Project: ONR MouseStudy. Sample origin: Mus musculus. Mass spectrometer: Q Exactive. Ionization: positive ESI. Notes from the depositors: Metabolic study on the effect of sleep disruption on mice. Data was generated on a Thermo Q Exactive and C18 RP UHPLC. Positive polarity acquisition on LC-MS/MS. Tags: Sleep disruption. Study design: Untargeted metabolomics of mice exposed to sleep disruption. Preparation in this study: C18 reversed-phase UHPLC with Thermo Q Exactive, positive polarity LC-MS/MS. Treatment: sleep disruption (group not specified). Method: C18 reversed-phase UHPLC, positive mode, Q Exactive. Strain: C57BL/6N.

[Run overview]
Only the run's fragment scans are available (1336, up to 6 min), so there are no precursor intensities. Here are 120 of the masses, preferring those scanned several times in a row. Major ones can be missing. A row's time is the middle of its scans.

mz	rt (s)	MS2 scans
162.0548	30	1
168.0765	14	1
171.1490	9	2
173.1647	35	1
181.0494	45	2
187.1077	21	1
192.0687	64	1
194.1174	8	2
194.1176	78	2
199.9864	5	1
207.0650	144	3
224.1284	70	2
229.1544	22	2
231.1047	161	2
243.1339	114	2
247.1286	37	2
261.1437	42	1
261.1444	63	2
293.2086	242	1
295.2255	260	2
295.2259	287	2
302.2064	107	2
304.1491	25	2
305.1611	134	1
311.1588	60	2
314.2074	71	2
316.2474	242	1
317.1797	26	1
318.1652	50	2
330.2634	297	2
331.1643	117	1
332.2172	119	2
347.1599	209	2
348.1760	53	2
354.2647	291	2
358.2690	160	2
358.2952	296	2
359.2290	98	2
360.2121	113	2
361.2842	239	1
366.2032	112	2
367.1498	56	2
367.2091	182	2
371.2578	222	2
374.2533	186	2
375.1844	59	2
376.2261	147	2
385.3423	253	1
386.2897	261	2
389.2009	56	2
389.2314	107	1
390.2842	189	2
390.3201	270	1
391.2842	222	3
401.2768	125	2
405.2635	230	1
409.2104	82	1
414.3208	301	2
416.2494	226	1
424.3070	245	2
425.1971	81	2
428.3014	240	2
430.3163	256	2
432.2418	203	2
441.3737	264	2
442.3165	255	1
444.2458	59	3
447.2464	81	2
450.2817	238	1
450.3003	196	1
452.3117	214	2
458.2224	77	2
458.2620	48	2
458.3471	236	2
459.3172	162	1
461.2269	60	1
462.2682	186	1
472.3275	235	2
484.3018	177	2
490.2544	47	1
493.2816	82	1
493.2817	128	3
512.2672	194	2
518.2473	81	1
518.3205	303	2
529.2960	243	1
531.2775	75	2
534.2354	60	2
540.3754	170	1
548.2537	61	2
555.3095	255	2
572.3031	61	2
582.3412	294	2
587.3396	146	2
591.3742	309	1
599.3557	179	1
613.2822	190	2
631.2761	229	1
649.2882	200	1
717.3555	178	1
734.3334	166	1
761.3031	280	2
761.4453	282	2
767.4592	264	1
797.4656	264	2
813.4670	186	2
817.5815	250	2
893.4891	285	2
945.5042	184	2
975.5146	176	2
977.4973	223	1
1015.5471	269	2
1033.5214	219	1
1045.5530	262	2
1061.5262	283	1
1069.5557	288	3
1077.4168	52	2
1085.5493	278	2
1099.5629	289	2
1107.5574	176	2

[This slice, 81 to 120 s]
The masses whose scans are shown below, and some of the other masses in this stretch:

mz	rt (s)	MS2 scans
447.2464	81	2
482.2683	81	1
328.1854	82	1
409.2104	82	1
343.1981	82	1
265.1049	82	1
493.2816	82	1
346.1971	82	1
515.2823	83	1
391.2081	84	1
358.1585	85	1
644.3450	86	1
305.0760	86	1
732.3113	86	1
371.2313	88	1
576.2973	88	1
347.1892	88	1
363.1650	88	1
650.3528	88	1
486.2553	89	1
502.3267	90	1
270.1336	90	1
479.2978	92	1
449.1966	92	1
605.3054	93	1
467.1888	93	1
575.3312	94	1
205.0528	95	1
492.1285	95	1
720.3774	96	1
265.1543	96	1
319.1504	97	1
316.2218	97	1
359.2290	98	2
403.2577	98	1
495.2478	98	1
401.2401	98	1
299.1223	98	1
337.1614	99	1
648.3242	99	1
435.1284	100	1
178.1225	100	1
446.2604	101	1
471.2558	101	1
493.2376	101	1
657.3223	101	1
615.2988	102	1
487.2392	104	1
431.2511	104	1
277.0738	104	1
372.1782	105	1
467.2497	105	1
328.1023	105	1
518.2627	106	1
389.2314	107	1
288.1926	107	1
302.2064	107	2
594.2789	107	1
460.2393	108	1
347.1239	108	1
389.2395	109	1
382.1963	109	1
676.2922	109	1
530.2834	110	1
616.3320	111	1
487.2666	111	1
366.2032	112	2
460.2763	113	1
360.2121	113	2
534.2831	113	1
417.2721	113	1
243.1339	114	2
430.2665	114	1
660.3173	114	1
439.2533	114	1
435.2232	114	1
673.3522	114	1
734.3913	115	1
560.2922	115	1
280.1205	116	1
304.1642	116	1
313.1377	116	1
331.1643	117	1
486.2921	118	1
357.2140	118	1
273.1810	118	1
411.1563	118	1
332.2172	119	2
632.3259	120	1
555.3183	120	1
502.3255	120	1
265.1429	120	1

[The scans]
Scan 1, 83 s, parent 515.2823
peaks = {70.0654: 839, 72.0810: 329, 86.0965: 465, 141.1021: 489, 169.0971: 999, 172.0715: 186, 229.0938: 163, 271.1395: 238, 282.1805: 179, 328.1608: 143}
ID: Small ions: 172.0715 C6H10N3O3+, 169.0971 C8H13N2O2+, 86.0965 C5H12N+, 72.0810 C4H10N+, 70.0654 C4H8N+. Commonly read as 70.0654 (proline immonium), though other structures fit. Formula candidates: C22H39N6O8+, score 0.12. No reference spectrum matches.

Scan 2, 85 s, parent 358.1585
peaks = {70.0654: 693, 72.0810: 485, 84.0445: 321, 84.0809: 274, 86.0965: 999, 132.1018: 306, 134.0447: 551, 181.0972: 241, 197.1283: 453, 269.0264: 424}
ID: Likely formula C15H23N3O7 ([M+H]+, ion C15H24N3O7+). Confidence 0.77.
Peaks: m/z 70.0654 C4H8N+; m/z 72.0810 C4H10N+; m/z 84.0445 C4H6NO+; m/z 84.0809 C5H10N+; m/z 86.0965 C5H12N+; m/z 132.1018 C6H14NO2+; m/z 134.0447 C4H8NO4+; m/z 181.0972 C9H13N2O2+; m/z 197.1283 C10H17N2O2+

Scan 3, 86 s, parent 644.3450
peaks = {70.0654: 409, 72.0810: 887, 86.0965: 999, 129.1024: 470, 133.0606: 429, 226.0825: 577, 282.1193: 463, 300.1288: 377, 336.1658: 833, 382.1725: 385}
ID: Small ions: 129.1024 C6H13N2O+, 86.0965 C5H12N+, 72.0810 C4H10N+, 70.0654 C4H8N+. Commonly read as 86.0965 (leucine or isoleucine immonium), 70.0654 (proline immonium), though other structures fit. Formula: undetermined. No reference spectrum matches.

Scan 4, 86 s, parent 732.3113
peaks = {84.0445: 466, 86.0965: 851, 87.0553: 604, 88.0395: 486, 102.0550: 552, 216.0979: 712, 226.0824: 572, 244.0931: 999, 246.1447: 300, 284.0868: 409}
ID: Small ions: 102.0550 C4H8NO2+, 88.0395 C3H6NO2+, 87.0553 C3H7N2O+, 86.0965 C5H12N+, 84.0445 C4H6NO+. Commonly read as 84.0445 (glutamate or glutamine fragment), though other structures fit. Formula: undetermined. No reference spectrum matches.

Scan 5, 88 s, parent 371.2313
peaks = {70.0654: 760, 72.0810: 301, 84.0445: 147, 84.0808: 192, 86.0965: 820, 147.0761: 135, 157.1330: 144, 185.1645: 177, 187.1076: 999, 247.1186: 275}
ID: Small ions: 147.0761 C5H11N2O3+, 86.0965 C5H12N+, 84.0808 C5H10N+, 84.0445 C4H6NO+, 72.0810 C4H10N+, 70.0654 C4H8N+. Commonly read as 86.0965 (leucine or isoleucine immonium), 84.0808 (lysine or pipecolate immonium), 70.0654 (proline immonium), though other structures fit. Formula candidates: C22H31N2O3+, score 0.18. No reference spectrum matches.

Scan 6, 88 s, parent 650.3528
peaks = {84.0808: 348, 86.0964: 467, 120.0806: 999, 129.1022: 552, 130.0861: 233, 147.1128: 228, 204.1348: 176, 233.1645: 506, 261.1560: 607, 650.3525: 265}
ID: Small ions: 147.1128 C6H15N2O2+, 129.1022 C6H13N2O+, 120.0806 C8H10N+, 86.0964 C5H12N+, 84.0808 C5H10N+. Commonly read as 120.0806 (phenylalanine immonium), 86.0964 (leucine or isoleucine immonium), 84.0808 (lysine or pipecolate immonium), though other structures fit. Formula: undetermined. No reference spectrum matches.

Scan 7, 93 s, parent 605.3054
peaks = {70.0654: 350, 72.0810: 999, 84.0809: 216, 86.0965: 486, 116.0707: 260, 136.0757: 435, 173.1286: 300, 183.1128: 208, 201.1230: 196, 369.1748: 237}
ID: Small ions: 136.0757 C8H10NO+, 116.0707 C5H10NO2+, 86.0965 C5H12N+, 84.0809 C5H10N+, 72.0810 C4H10N+, 70.0654 C4H8N+. Commonly read as 136.0757 (tyrosine immonium), 86.0965 (leucine or isoleucine immonium), 84.0809 (lysine or pipecolate immonium), though other structures fit. Formula candidates: C31H45N2O10+, score 0.12. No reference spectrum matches.

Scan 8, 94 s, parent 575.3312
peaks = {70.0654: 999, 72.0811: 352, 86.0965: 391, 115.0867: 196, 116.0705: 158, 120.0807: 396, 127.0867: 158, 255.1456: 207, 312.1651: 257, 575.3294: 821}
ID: Likely formula C27H42N8O6 ([M+H]+, ion C27H43N8O6+). Confidence 0.89. Likely class: Polypeptides.
Peaks: m/z 70.0654 C4H8N+; m/z 72.0811 C4H10N+; m/z 86.0965 C5H12N+; m/z 115.0867 C5H11N2O+; m/z 116.0705 C5H10NO2+; m/z 120.0807 C8H10N+; m/z 127.0867 C6H11N2O+; m/z 255.1456 C11H19N4O3+; m/z 575.3294 C27H43N8O6+ (precursor)

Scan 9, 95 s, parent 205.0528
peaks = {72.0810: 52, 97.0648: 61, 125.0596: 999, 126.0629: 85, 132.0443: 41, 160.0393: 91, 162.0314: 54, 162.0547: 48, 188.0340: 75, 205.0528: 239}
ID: Small ions: 125.0596 C7H9O2+, 97.0648 C6H9O+. Formula candidates: C8H13O4S+, score 0.18. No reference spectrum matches.

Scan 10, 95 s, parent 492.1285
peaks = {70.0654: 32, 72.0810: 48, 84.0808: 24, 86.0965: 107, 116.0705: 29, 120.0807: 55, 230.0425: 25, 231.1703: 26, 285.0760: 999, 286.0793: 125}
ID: Small ions: 120.0807 C8H10N+, 86.0965 C5H12N+. Formula: undetermined. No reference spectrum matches.

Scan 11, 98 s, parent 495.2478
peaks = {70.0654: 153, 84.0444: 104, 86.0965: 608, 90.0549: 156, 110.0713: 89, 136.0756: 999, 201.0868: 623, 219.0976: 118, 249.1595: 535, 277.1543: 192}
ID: Small ions: 136.0756 C8H10NO+, 110.0713 C5H8N3+, 90.0549 C3H8NO2+, 86.0965 C5H12N+, 84.0444 C4H6NO+, 70.0654 C4H8N+. Commonly read as 136.0756 (tyrosine immonium), 86.0965 (leucine or isoleucine immonium), 70.0654 (proline immonium), though other structures fit. Formula: undetermined. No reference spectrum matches.

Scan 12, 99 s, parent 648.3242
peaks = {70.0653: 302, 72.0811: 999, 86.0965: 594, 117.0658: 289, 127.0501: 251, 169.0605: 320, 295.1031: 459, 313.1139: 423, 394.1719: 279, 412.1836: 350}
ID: Small ions: 169.0605 C7H9N2O3+, 127.0501 C5H7N2O2+, 117.0658 C4H9N2O2+, 86.0965 C5H12N+, 72.0811 C4H10N+, 70.0653 C4H8N+. Commonly read as 70.0653 (proline immonium), though other structures fit. Formula: undetermined. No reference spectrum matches.

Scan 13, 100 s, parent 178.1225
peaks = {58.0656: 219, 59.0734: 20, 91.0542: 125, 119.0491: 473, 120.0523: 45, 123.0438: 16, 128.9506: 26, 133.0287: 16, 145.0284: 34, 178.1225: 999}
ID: Composition C11H16NO+; not identified further. This scan alone may not settle the call. Confidence 0.98.
Peaks: m/z 58.0656 C3H8N+; m/z 91.0542 C7H7+ loss of C4H9NO; m/z 119.0491 C8H7O+ loss of C3H9N; m/z 178.1225 C11H16NO+ (precursor)
Ranked candidates for C11H16NO [M]+: (2-formylphenyl)methyl-trimethylazanium, C[N+](C)(C)Cc1ccccc1C=O (0.34); (3-formylphenyl)methyl-trimethylazanium, C[N+](C)(C)Cc1cccc(C=O)c1 (0.17); trimethyl(phenacyl)azanium, C[N+](C)(C)CC(=O)c1ccccc1 (0.07); (4-formylphenyl)methyl-trimethylazanium, C[N+](C)(C)Cc1ccc(C=O)cc1 (0.05); other (0.37)

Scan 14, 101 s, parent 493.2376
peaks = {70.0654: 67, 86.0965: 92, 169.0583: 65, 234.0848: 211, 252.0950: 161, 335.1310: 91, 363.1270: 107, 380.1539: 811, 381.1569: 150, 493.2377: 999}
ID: Likely formula C20H34N6O7 ([M+Na]+, ion C20H34N6NaO7+). Confidence 0.93.
Peaks: m/z 70.0654 C4H8N+; m/z 86.0965 C5H12N+; m/z 169.0583 C5H10N2NaO3+; m/z 234.0848 C9H13N3NaO3+; m/z 363.1270 C14H20N4NaO6+; m/z 380.1539 C14H23N5NaO6+; m/z 493.2377 C20H34N6NaO7+ (precursor)
Ranked candidates for C20H34N6O7 [M+Na]+: CCC(C)C(NC(=O)C(CCC(N)=O)NC(=O)C1CCCN1C(=O)C(N)CC(N)=O)C(=O)O (in silico) (0.10); other (0.90)

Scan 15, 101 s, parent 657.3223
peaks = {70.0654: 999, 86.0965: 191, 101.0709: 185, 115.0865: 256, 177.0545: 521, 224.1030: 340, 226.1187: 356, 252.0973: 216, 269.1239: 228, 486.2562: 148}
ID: Likely formula C27H44N8O11 ([M+H]+, ion C27H45N8O11+). Confidence 0.93.
Peaks: m/z 70.0654 C4H8N+; m/z 86.0965 C5H12N+; m/z 101.0709 C4H9N2O+; m/z 115.0865 C5H11N2O+; m/z 177.0545 C10H9O3+; m/z 224.1030 C10H14N3O3+; m/z 226.1187 C10H16N3O3+; m/z 252.0973 C11H14N3O4+; m/z 486.2562 C21H36N5O8+

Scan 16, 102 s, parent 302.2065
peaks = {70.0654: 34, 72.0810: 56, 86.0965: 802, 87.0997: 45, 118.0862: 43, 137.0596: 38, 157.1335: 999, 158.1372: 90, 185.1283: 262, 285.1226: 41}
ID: Tentatively Ala-Ile-Val, CCC(C)C(NC(=O)C(C)N)C(=O)NC(C(=O)O)C(C)C or a related isomer (C14H27N3O4, [M+H]+). Confidence 0.58.
Peaks: m/z 72.0810 C4H10N+; m/z 86.0965 C5H12N+; m/z 118.0862 C5H12NO2+; m/z 157.1335 C8H17N2O+; m/z 185.1283 C9H17N2O2+

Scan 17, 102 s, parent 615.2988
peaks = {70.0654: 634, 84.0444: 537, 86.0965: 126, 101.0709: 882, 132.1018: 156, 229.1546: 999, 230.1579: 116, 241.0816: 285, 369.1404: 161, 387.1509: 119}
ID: Likely formula C26H42N6O11 ([M+H]+, ion C26H43N6O11+). Confidence 0.91.
Peaks: m/z 70.0654 C4H8N+; m/z 84.0444 C4H6NO+; m/z 86.0965 C5H12N+; m/z 101.0709 C4H9N2O+; m/z 132.1018 C6H14NO2+; m/z 229.1546 C11H21N2O3+; m/z 241.0816 C10H13N2O5+; m/z 387.1509 C15H23N4O8+

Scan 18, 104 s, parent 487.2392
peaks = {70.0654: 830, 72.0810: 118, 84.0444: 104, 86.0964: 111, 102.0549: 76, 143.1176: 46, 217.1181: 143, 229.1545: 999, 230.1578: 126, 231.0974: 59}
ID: Composition C21H35N4O9+; not identified further. Confidence 1.00. Likely class: Polypeptides.
Peaks: m/z 70.0654 C4H8N+; m/z 72.0810 C4H10N+; m/z 84.0444 C4H6NO+; m/z 86.0964 C5H12N+; m/z 102.0549 C4H8NO2+; m/z 143.1176 C7H15N2O+; m/z 217.1181 C9H17N2O4+; m/z 229.1545 C11H21N2O3+; m/z 231.0974 C9H15N2O5+

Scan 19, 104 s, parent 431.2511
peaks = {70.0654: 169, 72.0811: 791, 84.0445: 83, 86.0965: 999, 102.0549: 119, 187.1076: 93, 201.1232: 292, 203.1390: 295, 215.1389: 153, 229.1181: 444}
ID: Likely formula C19H34N4O7 ([M+H]+, ion C19H35N4O7+). Confidence 0.96.
Peaks: m/z 70.0654 C4H8N+; m/z 72.0811 C4H10N+; m/z 84.0445 C4H6NO+; m/z 86.0965 C5H12N+; m/z 102.0549 C4H8NO2+; m/z 187.1076 C8H15N2O3+; m/z 201.1232 C9H17N2O3+; m/z 203.1390 C9H19N2O3+; m/z 215.1389 C10H19N2O3+; m/z 229.1181 C10H17N2O4+

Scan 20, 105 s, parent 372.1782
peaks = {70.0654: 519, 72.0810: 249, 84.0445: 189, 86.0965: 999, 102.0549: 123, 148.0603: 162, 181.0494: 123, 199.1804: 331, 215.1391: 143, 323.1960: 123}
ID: Small ions: 102.0549 C4H8NO2+, 86.0965 C5H12N+, 84.0445 C4H6NO+, 72.0810 C4H10N+, 70.0654 C4H8N+. Commonly read as 86.0965 (leucine or isoleucine immonium), 84.0445 (glutamate or glutamine fragment), 70.0654 (proline immonium), though other structures fit. Formula: undetermined. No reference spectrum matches.

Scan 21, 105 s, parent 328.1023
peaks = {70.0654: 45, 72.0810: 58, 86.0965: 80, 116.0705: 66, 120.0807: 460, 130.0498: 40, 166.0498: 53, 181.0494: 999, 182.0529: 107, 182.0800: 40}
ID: Likely formula C14H17NO8 ([M+H]+, ion C14H18NO8+). Confidence 0.99.
Peaks: m/z 70.0654 C4H8N+; m/z 72.0810 C4H10N+; m/z 86.0965 C5H12N+; m/z 116.0705 C5H10NO2+; m/z 120.0807 C8H10N+; m/z 166.0498 C8H8NO3+; m/z 181.0494 C9H9O4+
Ranked candidates for C14H17NO8 [M+H]+: COc1cc(C(=O)NC(CCC(=O)O)C(=O)O)cc(OC)c1O (in silico) (0.21); other (0.79)

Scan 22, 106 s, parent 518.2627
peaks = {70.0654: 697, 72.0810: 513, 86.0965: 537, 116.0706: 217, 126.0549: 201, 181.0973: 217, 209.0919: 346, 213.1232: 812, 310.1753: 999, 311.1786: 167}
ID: Likely formula C25H35N5O7 ([M+H]+, ion C25H36N5O7+). Confidence 0.96.
Peaks: m/z 70.0654 C4H8N+; m/z 72.0810 C4H10N+; m/z 86.0965 C5H12N+; m/z 116.0706 C5H10NO2+; m/z 126.0549 C6H8NO2+; m/z 181.0973 C9H13N2O2+; m/z 209.0919 C10H13N2O3+; m/z 213.1232 C10H17N2O3+; m/z 310.1753 C15H24N3O4+

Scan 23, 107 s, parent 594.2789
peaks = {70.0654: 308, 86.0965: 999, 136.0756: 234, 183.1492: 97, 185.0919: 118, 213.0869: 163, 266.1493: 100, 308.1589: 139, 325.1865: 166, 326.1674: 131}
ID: Likely formula C27H39N5O10 ([M+H]+, ion C27H40N5O10+). Confidence 0.94. Likely class: Polypeptides.
Peaks: m/z 70.0654 C4H8N+; m/z 86.0965 C5H12N+; m/z 136.0756 C8H10NO+; m/z 183.1492 C10H19N2O+; m/z 185.0919 C8H13N2O3+; m/z 213.0869 C9H13N2O4+; m/z 266.1493 C13H20N3O3+; m/z 308.1589 C15H22N3O4+; m/z 326.1674 C10H24N5O7+
Ranked candidates for C27H39N5O10 [M+H]+: CCC(C)C(NC(=O)C1CCCN1C(=O)C(N)CC(=O)O)C(=O)NC(Cc1ccc(O)cc1)C(=O)NC(CO)C(=O)O (in silico) (0.19); other (0.81)

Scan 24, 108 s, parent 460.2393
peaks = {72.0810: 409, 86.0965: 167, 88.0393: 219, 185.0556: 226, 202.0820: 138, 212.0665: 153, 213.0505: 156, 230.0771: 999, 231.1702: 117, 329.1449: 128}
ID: Likely formula C19H33N5O8 ([M+H]+, ion C19H34N5O8+). Confidence 0.96.
Peaks: m/z 72.0810 C4H10N+; m/z 86.0965 C5H12N+; m/z 88.0393 C3H6NO2+; m/z 185.0556 C7H9N2O4+; m/z 202.0820 C7H12N3O4+; m/z 212.0665 C8H10N3O4+; m/z 213.0505 C8H9N2O5+; m/z 230.0771 C8H12N3O5+; m/z 231.1702 C11H23N2O3+; m/z 329.1449 C13H21N4O6+

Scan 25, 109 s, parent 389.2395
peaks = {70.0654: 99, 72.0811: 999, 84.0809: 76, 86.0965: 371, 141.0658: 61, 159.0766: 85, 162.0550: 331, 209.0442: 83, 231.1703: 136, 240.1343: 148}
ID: Likely formula C17H32N4O6 ([M+H]+, ion C17H33N4O6+). Confidence 0.94.
Peaks: m/z 70.0654 C4H8N+; m/z 72.0811 C4H10N+; m/z 84.0809 C5H10N+; m/z 86.0965 C5H12N+; m/z 141.0658 C6H9N2O2+; m/z 159.0766 C6H11N2O3+; m/z 162.0550 C9H8NO2+; m/z 209.0442 C10H9O5+; m/z 231.1703 C11H23N2O3+; m/z 240.1343 C11H18N3O3+

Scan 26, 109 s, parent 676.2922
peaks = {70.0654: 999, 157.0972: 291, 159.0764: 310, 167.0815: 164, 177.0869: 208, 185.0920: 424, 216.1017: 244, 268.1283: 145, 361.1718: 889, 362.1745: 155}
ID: Likely formula C30H41N7O11 ([M+H]+, ion C30H42N7O11+). Confidence 0.92. Likely class: Polypeptides.
Peaks: m/z 70.0654 C4H8N+; m/z 157.0972 C7H13N2O2+; m/z 159.0764 C6H11N2O3+; m/z 167.0815 C8H11N2O2+; m/z 177.0869 C6H13N2O4+; m/z 185.0920 C8H13N2O3+; m/z 216.1017 C13H14NO2+; m/z 268.1283 C12H18N3O4+

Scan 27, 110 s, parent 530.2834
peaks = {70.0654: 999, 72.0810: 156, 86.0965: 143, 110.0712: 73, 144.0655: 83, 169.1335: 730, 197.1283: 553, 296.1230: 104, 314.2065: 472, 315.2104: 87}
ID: Likely formula C23H39N5O9 ([M+H]+, ion C23H40N5O9+). Confidence 0.95. Likely class: Polypeptides.
Peaks: m/z 70.0654 C4H8N+; m/z 72.0810 C4H10N+; m/z 86.0965 C5H12N+; m/z 110.0712 C5H8N3+; m/z 144.0655 C6H10NO3+; m/z 169.1335 C9H17N2O+; m/z 197.1283 C10H17N2O2+; m/z 296.1230 C13H18N3O5+; m/z 314.2065 C15H28N3O4+

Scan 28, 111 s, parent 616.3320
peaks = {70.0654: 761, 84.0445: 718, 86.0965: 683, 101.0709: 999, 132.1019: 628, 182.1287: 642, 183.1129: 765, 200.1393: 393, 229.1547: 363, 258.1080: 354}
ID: Likely formula C26H45N7O10 ([M+H]+, ion C26H46N7O10+). Confidence 0.97.
Peaks: m/z 70.0654 C4H8N+; m/z 84.0445 C4H6NO+; m/z 86.0965 C5H12N+; m/z 101.0709 C4H9N2O+; m/z 132.1019 C6H14NO2+; m/z 182.1287 C9H16N3O+; m/z 183.1129 C9H15N2O2+; m/z 200.1393 C9H18N3O2+; m/z 229.1547 C11H21N2O3+; m/z 258.1080 C10H16N3O5+

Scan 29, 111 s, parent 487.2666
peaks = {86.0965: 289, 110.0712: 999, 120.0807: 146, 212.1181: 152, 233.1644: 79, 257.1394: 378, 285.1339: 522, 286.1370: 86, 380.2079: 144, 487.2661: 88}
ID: Likely formula C24H34N6O5 ([M+H]+, ion C24H35N6O5+). Confidence 0.98. Likely class: Polypeptides.
Peaks: m/z 86.0965 C5H12N+; m/z 110.0712 C5H8N3+; m/z 120.0807 C8H10N+; m/z 212.1181 C13H14N3+; m/z 233.1644 C14H21N2O+; m/z 285.1339 C15H17N4O2+; m/z 380.2079 C21H26N5O2+; m/z 487.2661 C24H35N6O5+ (precursor)
Ranked candidates for C24H34N6O5 [M+H]+: CC(C)CC(NC(=O)C(Cc1ccccc1)NC(=O)C(N)Cc1cnc[nH]1)C(=O)NC(C)C(=O)O (in silico) (0.11); CCC(C)C(NC(=O)C(Cc1ccccc1)NC(=O)C(N)Cc1cnc[nH]1)C(=O)NC(C)C(=O)O (in silico) (0.06); other (0.83)

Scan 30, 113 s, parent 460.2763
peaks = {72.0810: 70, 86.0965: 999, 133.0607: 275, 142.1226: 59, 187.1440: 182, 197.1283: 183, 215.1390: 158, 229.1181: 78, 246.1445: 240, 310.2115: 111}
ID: Likely formula C20H37N5O7 ([M+H]+, ion C20H38N5O7+). Confidence 0.98.
Peaks: m/z 72.0810 C4H10N+; m/z 86.0965 C5H12N+; m/z 133.0607 C4H9N2O3+; m/z 142.1226 C8H16NO+; m/z 187.1440 C9H19N2O2+; m/z 197.1283 C10H17N2O2+; m/z 215.1390 C10H19N2O3+; m/z 229.1181 C10H17N2O4+; m/z 246.1445 C10H20N3O4+; m/z 310.2115 C16H28N3O3+

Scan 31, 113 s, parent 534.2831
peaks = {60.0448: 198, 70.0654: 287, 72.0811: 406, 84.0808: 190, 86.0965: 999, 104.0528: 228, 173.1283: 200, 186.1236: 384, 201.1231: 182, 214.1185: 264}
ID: Small ions: 86.0965 C5H12N+, 84.0808 C5H10N+, 72.0811 C4H10N+, 70.0654 C4H8N+, 60.0448 C2H6NO+. Commonly read as 86.0965 (leucine or isoleucine immonium), 84.0808 (lysine or pipecolate immonium), 70.0654 (proline immonium), though other structures fit. Formula: undetermined. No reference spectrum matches.

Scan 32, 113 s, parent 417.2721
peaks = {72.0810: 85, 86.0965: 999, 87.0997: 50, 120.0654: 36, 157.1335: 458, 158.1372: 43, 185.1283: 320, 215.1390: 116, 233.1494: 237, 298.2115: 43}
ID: Likely formula C19H36N4O6 ([M+H]+, ion C19H37N4O6+). Confidence 0.98. Likely class: Polypeptides.
Peaks: m/z 72.0810 C4H10N+; m/z 86.0965 C5H12N+; m/z 157.1335 C8H17N2O+; m/z 185.1283 C9H17N2O2+; m/z 215.1390 C10H19N2O3+; m/z 233.1494 C10H21N2O4+; m/z 298.2115 C15H28N3O3+

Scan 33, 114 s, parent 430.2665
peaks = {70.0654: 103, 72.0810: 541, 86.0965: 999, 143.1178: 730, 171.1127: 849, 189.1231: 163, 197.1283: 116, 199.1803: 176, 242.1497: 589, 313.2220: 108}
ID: Likely formula C19H35N5O6 ([M+H]+, ion C19H36N5O6+). Confidence 0.95. Likely class: Carboxylic acids and derivatives.
Peaks: m/z 70.0654 C4H8N+; m/z 72.0810 C4H10N+; m/z 86.0965 C5H12N+; m/z 143.1178 C7H15N2O+; m/z 171.1127 C8H15N2O2+; m/z 189.1231 C8H17N2O3+; m/z 197.1283 C10H17N2O2+; m/z 199.1803 C11H23N2O+; m/z 242.1497 C11H20N3O3+; m/z 313.2220 C15H29N4O3+

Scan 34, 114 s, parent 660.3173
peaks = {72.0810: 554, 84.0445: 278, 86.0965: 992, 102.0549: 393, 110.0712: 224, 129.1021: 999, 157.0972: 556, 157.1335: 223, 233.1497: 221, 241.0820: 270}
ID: Likely formula C27H45N7O12 ([M+H]+, ion C27H46N7O12+). Confidence 0.98.
Peaks: m/z 72.0810 C4H10N+; m/z 84.0445 C4H6NO+; m/z 86.0965 C5H12N+; m/z 102.0549 C4H8NO2+; m/z 110.0712 C5H8N3+; m/z 129.1021 C6H13N2O+; m/z 157.0972 C7H13N2O2+; m/z 157.1335 C8H17N2O+

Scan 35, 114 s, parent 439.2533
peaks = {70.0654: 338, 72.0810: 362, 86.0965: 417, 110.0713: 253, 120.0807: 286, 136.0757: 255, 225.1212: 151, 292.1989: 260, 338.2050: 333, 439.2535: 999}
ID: Appears at about the same time as scan 32, and together they fit one molecule, C19H36N4O6, as [M+H]+ there and [M+Na]+ here. The ion is then C19H36N4NaO6+.
Peaks: m/z 70.0654 C4H8N+; m/z 72.0810 C4H10N+; m/z 86.0965 C5H12N+; m/z 110.0713 C5H8N3+; m/z 120.0807 C8H10N+; m/z 136.0757 C8H10NO+; m/z 225.1212 C9H18N2NaO3+; m/z 292.1989 C14H27N3NaO2+; m/z 338.2050 C15H29N3NaO4+; m/z 439.2535 C19H36N4NaO6+ (precursor)

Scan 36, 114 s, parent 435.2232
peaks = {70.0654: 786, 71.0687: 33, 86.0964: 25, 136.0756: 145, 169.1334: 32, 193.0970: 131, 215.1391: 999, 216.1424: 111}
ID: Likely formula C21H30N4O6 ([M+H]+, ion C21H31N4O6+). Confidence 1.00. Likely class: Polypeptides.
Peaks: m/z 70.0654 C4H8N+; m/z 136.0756 C8H10NO+; m/z 193.0970 C10H13N2O2+; m/z 215.1391 C10H19N2O3+
Ranked candidates for C21H30N4O6 [M+H]+: CC(C)C(NC(=O)C1CCCN1C(=O)C(Cc1ccc(O)cc1)NC(=O)CN)C(=O)O (in silico) (0.21); other (0.79)

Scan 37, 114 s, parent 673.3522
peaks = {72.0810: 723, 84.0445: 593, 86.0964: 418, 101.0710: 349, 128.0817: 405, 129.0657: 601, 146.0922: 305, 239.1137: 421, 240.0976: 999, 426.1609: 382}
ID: Likely formula C28H48N8O11 ([M+H]+, ion C28H49N8O11+). Confidence 0.99. Likely class: Polypeptides.
Peaks: m/z 72.0810 C4H10N+; m/z 84.0445 C4H6NO+; m/z 86.0964 C5H12N+; m/z 101.0710 C4H9N2O+; m/z 128.0817 C5H10N3O+; m/z 129.0657 C5H9N2O2+; m/z 146.0922 C5H12N3O2+; m/z 240.0976 C10H14N3O4+; m/z 426.1609 C17H24N5O8+

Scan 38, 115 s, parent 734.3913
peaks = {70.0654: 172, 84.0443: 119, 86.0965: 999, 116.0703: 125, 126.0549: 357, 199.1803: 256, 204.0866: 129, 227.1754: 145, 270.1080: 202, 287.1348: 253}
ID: Small ions: 126.0549 C6H8NO2+, 116.0703 C5H10NO2+, 86.0965 C5H12N+, 84.0443 C4H6NO+, 70.0654 C4H8N+. Commonly read as 86.0965 (leucine or isoleucine immonium), 70.0654 (proline immonium), though other structures fit. Formula: undetermined. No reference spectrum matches.

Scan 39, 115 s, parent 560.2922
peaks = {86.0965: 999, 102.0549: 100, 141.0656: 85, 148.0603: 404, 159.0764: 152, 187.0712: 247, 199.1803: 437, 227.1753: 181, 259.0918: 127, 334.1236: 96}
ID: Likely formula C24H41N5O10 ([M+H]+, ion C24H42N5O10+). Confidence 0.99. Likely class: Polypeptides.
Peaks: m/z 86.0965 C5H12N+; m/z 102.0549 C4H8NO2+; m/z 141.0656 C6H9N2O2+; m/z 148.0603 C5H10NO4+; m/z 159.0764 C6H11N2O3+; m/z 187.0712 C7H11N2O4+; m/z 199.1803 C11H23N2O+; m/z 227.1753 C12H23N2O2+; m/z 259.0918 C10H15N2O6+; m/z 334.1236 C12H20N3O8+

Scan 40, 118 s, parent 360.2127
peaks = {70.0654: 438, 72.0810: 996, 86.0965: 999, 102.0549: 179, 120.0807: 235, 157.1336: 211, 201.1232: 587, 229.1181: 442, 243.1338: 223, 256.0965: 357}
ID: Likely formula C16H29N3O6 ([M+H]+, ion C16H30N3O6+). Confidence 0.97.
Peaks: m/z 70.0654 C4H8N+; m/z 72.0810 C4H10N+; m/z 86.0965 C5H12N+; m/z 102.0549 C4H8NO2+; m/z 120.0807 C8H10N+; m/z 157.1336 C8H17N2O+; m/z 201.1232 C9H17N2O3+; m/z 229.1181 C10H17N2O4+; m/z 243.1338 C11H19N2O4+
Ranked candidates for C16H29N3O6 [M+H]+: Val-Glu-Ile, CCC(C)C(NC(=O)C(CCC(=O)O)NC(=O)C(N)C(C)C)C(=O)O (0.07); Glu-Val-Ile, CCC(C)C(NC(=O)C(NC(=O)C(N)CCC(=O)O)C(C)C)C(=O)O (0.03); other (0.90)

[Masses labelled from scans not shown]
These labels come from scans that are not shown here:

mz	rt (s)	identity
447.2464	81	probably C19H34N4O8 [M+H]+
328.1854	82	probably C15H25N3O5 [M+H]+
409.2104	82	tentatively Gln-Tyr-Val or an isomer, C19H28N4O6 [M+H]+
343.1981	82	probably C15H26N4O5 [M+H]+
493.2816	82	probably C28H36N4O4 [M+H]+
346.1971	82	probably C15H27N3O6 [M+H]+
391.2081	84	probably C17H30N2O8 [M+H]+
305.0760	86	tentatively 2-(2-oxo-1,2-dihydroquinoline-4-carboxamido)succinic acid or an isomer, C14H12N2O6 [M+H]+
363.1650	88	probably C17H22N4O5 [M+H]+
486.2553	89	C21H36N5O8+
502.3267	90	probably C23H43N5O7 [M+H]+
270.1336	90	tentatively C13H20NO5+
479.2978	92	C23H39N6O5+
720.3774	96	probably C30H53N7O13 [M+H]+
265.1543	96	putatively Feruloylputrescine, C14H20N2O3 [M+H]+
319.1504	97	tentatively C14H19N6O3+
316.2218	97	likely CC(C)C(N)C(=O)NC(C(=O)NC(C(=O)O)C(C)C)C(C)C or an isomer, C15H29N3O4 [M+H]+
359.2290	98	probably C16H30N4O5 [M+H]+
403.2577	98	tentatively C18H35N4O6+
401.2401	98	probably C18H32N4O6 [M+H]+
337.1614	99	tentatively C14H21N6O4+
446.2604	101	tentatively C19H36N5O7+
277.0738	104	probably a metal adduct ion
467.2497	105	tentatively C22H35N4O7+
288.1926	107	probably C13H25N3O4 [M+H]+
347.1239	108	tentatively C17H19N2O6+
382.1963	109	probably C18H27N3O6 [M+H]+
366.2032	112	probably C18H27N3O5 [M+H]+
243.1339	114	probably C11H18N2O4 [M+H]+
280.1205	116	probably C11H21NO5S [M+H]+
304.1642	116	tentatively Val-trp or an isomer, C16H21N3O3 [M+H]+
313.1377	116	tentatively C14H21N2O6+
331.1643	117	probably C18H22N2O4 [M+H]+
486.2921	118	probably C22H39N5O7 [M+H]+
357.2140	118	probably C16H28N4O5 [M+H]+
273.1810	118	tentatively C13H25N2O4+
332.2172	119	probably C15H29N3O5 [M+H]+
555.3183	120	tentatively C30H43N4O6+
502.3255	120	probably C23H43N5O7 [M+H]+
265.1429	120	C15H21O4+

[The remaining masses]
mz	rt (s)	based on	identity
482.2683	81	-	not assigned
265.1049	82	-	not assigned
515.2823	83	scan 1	not assigned
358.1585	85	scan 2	probably C15H23N3O7 [M+H]+
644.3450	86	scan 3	not assigned
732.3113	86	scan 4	not assigned
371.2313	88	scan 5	not assigned
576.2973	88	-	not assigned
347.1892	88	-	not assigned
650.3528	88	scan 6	not assigned
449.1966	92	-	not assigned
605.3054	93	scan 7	not assigned
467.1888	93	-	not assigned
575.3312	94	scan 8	probably C27H42N8O6 [M+H]+
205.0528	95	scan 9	not assigned
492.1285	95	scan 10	not assigned
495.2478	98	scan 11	not assigned
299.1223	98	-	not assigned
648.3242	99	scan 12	not assigned
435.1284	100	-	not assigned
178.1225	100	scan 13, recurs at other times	probably C11H16NO+ (perhaps background, or a peak's tail)
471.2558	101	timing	probably [M+H]+ of the molecule that gives 493.2376 (C20H34N6O7)
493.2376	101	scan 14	probably C20H34N6O7 [M+Na]+
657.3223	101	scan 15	probably C27H44N8O11 [M+H]+
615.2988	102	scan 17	probably C26H42N6O11 [M+H]+
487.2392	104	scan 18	C21H35N4O9+
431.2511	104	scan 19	probably C19H34N4O7 [M+H]+
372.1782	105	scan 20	not assigned
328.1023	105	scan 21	probably C14H17NO8 [M+H]+
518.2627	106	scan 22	probably C25H35N5O7 [M+H]+
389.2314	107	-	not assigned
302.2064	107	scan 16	tentatively Ala-Ile-Val or an isomer, C14H27N3O4 [M+H]+
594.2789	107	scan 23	probably C27H39N5O10 [M+H]+
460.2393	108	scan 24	probably C19H33N5O8 [M+H]+
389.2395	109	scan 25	probably C17H32N4O6 [M+H]+
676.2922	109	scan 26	probably C30H41N7O11 [M+H]+
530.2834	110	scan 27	probably C23H39N5O9 [M+H]+
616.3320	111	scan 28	probably C26H45N7O10 [M+H]+
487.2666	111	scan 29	probably C24H34N6O5 [M+H]+
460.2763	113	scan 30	probably C20H37N5O7 [M+H]+
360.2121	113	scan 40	probably C16H29N3O6 [M+H]+
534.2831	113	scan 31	not assigned
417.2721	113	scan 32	probably C19H36N4O6 [M+H]+
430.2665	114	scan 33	probably C19H35N5O6 [M+H]+
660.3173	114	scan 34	probably C27H45N7O12 [M+H]+
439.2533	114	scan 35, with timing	probably [M+Na]+ of the molecule that gives 417.2721 (C19H36N4O6)
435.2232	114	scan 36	probably C21H30N4O6 [M+H]+
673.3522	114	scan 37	probably C28H48N8O11 [M+H]+
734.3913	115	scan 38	not assigned
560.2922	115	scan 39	probably C24H41N5O10 [M+H]+
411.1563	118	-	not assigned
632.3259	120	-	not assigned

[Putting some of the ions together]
- At 101 s, 2 masses probably come from one molecule, C20H34N6O7: 493.2376 [M+Na]+ and 471.2558 [M+H]+.
- At 113 s, 2 masses probably come from one molecule, C19H36N4O6: 417.2721 [M+H]+ and 439.2533 [M+Na]+.